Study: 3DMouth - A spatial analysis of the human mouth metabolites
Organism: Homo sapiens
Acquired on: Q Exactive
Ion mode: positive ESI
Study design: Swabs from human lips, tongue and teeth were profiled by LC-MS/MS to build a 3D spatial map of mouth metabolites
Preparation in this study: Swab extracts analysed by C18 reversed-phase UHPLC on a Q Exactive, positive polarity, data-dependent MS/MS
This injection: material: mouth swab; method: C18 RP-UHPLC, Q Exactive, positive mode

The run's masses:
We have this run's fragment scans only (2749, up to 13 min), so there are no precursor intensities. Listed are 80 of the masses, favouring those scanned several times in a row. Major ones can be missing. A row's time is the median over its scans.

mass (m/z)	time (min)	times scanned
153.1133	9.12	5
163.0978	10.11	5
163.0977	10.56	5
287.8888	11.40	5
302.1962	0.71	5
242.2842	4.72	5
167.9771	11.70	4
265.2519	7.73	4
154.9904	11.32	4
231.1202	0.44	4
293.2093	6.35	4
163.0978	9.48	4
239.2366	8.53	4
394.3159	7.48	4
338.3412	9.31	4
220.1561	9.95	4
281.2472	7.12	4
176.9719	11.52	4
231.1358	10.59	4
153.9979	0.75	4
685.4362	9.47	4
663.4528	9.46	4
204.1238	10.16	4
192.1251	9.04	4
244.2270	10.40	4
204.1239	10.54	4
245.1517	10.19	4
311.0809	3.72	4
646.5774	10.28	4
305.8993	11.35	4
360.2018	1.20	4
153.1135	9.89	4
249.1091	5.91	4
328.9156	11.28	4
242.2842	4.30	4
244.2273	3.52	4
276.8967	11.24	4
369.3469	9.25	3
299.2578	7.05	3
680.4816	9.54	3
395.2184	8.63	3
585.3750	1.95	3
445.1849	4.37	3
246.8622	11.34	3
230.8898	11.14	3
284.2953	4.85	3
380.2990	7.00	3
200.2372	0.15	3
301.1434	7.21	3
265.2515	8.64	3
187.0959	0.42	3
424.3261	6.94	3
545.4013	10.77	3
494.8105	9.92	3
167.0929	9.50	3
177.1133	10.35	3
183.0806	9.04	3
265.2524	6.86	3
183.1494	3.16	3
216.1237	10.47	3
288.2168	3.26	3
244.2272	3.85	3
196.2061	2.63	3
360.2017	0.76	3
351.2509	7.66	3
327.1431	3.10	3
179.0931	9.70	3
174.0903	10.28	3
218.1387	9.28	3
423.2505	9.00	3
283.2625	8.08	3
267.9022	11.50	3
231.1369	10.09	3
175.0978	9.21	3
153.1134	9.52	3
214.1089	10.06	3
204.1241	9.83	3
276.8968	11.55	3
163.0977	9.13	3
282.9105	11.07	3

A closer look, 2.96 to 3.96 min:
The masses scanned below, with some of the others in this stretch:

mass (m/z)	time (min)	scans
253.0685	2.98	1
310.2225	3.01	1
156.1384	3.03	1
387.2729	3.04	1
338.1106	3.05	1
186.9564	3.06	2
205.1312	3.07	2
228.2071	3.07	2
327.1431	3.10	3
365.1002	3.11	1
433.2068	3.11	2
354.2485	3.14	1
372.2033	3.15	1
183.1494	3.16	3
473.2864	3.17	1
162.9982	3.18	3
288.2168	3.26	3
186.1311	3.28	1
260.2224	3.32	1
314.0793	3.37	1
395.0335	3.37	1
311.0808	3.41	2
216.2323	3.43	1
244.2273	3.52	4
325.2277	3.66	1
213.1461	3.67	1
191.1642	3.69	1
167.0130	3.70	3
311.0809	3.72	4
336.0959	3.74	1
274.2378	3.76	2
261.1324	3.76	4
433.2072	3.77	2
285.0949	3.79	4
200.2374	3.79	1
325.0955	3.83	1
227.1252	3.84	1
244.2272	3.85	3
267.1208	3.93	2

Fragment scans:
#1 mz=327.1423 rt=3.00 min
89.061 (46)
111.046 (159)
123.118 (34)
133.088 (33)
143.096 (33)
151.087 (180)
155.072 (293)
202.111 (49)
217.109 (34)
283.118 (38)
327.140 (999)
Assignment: By mass alone: 123.118 C9H15+, 89.061 C4H9O2+.

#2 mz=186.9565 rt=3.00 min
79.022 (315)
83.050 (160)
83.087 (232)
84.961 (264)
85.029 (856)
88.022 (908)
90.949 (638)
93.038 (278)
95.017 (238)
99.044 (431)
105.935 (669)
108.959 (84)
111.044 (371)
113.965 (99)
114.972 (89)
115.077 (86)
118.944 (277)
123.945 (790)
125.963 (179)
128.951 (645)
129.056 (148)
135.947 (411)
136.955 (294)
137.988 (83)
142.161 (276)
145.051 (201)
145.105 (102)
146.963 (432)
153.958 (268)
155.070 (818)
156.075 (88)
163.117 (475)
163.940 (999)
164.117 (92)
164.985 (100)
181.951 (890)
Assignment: Reads as inorganic or metal-containing ion. A better scan would help confirm this.

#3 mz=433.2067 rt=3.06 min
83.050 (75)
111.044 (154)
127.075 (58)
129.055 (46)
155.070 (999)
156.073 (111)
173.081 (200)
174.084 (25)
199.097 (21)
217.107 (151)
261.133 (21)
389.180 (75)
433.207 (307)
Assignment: [M+H]+ of C20H32O10; best candidate, uncertain: 1,4,7,14,17,20-hexaoxacyclohexacosane-8,13,21,26-tetrone, O=C1CCCCC(=O)OCCOCCOC(=O)CCCCC(=O)OCCOCCO1.
Fragment ions: 433.207: C20H33O10+ precursor | 389.180: C18H29O9+ | 217.107: C10H17O5+ | 173.081: C8H13O4+ | 155.070: C8H11O3+ | 129.055: C6H9O3+ | 127.075: C7H11O2+ | 111.044: C6H7O2+ | 83.050: C5H7O+
Chance of each structure for C20H32O10 [M+H]+: 1,4,7,14,17,20-hexaoxacyclohexacosane-8,13,21,26-tetrone, O=C1CCCCC(=O)OCCOCCOC(=O)CCCCC(=O)OCCOCCO1 67% | something else 33%

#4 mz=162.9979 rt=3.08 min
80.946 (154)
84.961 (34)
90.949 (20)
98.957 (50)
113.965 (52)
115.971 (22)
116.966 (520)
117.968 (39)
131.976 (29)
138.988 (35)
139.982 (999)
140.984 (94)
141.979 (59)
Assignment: Reads as inorganic or metal-containing ion.

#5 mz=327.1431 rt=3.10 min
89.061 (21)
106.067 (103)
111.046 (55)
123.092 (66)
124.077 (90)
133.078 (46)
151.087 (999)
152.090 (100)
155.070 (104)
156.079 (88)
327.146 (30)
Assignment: Composition C14H24NaO7+; not identified further. This ion alone may not settle the call. Much of the strong signal is not assigned to this ion.

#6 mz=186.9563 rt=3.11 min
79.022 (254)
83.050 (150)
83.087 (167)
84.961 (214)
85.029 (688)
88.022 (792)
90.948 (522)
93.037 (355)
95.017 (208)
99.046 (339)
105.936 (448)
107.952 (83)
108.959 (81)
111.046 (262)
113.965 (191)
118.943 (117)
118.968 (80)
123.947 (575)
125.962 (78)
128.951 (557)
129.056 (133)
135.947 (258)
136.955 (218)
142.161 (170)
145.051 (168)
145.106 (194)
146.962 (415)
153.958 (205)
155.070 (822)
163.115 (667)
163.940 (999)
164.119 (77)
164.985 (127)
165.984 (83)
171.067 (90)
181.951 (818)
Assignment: Reads as inorganic or metal-containing ion. A better scan would help confirm this.

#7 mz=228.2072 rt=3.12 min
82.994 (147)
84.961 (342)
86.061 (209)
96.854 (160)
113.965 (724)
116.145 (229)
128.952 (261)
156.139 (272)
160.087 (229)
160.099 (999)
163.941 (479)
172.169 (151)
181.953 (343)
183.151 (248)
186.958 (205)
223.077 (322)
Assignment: Best ion formula, uncertain: C12H26N3O+. A better scan would help confirm this.

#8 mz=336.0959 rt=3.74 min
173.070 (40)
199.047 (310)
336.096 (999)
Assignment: Ion C16H15N3NaO4+, likely [M+Na]+ of C16H15N3O4; structure open.
Fragment ions: 336.096: C16H15N3NaO4+ precursor | 199.047: C9H8N2NaO2+

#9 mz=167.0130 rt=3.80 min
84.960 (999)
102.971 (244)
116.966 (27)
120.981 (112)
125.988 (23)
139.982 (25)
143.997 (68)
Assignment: Reads as inorganic or metal-containing ion.

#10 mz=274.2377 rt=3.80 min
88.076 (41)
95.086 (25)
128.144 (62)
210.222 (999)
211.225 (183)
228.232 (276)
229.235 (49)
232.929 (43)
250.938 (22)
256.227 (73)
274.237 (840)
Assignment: Ion C15H32NO3+, likely [M+H]+ of C15H31NO3; structure open. A better scan would help confirm this.
Fragment ions: 274.237: C15H32NO3+ precursor | 256.227: C15H30NO2+ | 228.232: C14H30NO+ | 210.222: C14H28N+ | 128.144: C8H18N+ | 88.076: C4H10NO+

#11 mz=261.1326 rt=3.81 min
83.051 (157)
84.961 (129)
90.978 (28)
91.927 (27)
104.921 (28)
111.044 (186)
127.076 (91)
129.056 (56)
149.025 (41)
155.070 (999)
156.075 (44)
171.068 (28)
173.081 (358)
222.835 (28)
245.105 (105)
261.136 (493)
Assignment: Reads as magnesium adduct ion (MgC12H19N3O2+).

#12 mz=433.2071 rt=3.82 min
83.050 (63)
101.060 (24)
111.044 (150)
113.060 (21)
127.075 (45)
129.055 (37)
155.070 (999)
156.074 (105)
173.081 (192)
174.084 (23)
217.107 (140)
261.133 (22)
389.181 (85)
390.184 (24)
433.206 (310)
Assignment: [M+H]+ of C20H32O10; best candidate, uncertain: 1,4,7,14,17,20-hexaoxacyclohexacosane-8,13,21,26-tetrone, O=C1CCCCC(=O)OCCOCCOC(=O)CCCCC(=O)OCCOCCO1. Likely class: Carboxylic acids and derivatives.
Fragment ions: 433.206: C20H33O10+ precursor | 389.181: C18H29O9+ | 217.107: C10H17O5+ | 173.081: C8H13O4+ | 155.070: C8H11O3+ | 127.075: C7H11O2+ | 111.044: C6H7O2+ | 83.050: C5H7O+
Chance of each structure for C20H32O10 [M+H]+: 1,4,7,14,17,20-hexaoxacyclohexacosane-8,13,21,26-tetrone, O=C1CCCCC(=O)OCCOCCOC(=O)CCCCC(=O)OCCOCCO1 67% | something else 33%

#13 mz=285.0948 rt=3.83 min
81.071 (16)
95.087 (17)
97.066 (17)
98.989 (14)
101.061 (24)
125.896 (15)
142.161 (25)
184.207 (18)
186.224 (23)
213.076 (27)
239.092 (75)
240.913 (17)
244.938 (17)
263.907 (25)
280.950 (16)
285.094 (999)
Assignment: Best ion formula, uncertain: C11H18NaO7+. This ion alone may not settle the call.

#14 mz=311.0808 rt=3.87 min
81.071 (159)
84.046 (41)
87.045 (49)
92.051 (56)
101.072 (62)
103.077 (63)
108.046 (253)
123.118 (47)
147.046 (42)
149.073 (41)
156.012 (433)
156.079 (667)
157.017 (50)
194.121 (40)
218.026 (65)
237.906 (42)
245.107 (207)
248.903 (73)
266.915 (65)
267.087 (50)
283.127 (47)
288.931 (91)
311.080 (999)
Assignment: [M+H]+ of C12H14N4O4S; best candidate, uncertain: Sulfadimethoxine, COc1cc(NS(=O)(=O)c2ccc(N)cc2)nc(OC)n1. Likely class: Benzene and substituted derivatives.
Fragment ions: 311.080: C12H15N4O4S+ precursor | 156.012: C6H6NO2S+ | 123.118: C9H15+ | 108.046: C6H6NO+ | 103.077: C5H11O2+ | 101.072: C4H9N2O+ | 92.051: C6H6N+ | 87.045: C4H7O2+ | 84.046: C4H6NO+ | 81.071: C6H9+
Chance of each structure for C12H14N4O4S [M+H]+: Sulfadimethoxine, COc1cc(NS(=O)(=O)c2ccc(N)cc2)nc(OC)n1 70% | Sulfadoxine, COc1ncnc(NS(=O)(=O)c2ccc(N)cc2)c1OC 12% | sulphamoprine, COc1cc(OC)nc(NS(=O)(=O)c2ccc(N)cc2)n1 8% | something else 10%

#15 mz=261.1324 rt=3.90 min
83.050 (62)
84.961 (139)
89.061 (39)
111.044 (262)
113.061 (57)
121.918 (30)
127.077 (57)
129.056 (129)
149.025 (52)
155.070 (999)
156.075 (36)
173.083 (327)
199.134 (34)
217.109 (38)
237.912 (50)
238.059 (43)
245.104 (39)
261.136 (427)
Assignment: Reads as magnesium adduct ion (MgC12H19N3O2+).

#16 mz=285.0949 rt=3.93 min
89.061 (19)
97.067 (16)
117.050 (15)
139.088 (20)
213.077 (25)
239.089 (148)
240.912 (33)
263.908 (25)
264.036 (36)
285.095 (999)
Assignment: Best ion formula, uncertain: C11H18NaO7+. This ion alone may not settle the call.
Fragment ions: 285.095: C11H18NaO7+ precursor | 239.089: C10H16NaO5+ | 213.077: C10H13O5+ | 97.067: C6H9O+ | 89.061: C4H9O2+

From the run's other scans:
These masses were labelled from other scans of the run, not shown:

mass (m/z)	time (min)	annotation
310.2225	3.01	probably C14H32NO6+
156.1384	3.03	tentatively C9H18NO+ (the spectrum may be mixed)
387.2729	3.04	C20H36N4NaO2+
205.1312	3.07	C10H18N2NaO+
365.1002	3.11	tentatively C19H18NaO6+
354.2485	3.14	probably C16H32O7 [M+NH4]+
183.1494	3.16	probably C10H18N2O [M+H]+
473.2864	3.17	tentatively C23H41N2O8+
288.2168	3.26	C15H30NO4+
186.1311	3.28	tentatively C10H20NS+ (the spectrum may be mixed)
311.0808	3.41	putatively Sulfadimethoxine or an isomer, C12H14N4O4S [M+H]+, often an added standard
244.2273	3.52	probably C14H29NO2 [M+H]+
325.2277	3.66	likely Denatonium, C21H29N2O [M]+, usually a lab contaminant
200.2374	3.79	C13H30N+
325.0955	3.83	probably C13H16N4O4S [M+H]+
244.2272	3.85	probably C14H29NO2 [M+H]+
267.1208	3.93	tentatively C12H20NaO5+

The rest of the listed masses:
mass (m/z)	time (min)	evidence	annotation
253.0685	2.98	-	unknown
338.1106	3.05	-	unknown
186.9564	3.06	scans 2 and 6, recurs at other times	probably an inorganic or metal-containing ion (perhaps background, or a peak's tail)
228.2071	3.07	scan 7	tentatively C12H26N3O+
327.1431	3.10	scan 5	probably C14H24NaO7+ (the spectrum may be mixed)
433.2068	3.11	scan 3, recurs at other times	tentatively 1,4,7,14,17,20-hexaoxacyclohexacosane-8,13,21,26-tetrone, C20H32O10 [M+H]+, usually a lab contaminant (perhaps background, or a peak's tail)
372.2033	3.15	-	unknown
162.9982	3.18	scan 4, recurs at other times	probably an inorganic or metal-containing ion (perhaps background, or a peak's tail)
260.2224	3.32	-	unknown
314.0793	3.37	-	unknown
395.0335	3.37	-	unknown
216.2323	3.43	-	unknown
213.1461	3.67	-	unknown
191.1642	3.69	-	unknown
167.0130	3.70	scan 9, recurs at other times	probably an inorganic or metal-containing ion (perhaps background, or a peak's tail)
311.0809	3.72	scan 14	tentatively Sulfadimethoxine, C12H14N4O4S [M+H]+, often an added standard
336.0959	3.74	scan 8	probably C16H15N3O4 [M+Na]+
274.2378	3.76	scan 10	probably C15H31NO3 [M+H]+
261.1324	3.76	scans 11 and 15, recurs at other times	probably a magnesium adduct ion (perhaps background, or a peak's tail)
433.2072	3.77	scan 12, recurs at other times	tentatively 1,4,7,14,17,20-hexaoxacyclohexacosane-8,13,21,26-tetrone, C20H32O10 [M+H]+, usually a lab contaminant (perhaps background, or a peak's tail)
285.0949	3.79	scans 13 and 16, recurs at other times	tentatively C11H18NaO7+ (perhaps background, or a peak's tail)
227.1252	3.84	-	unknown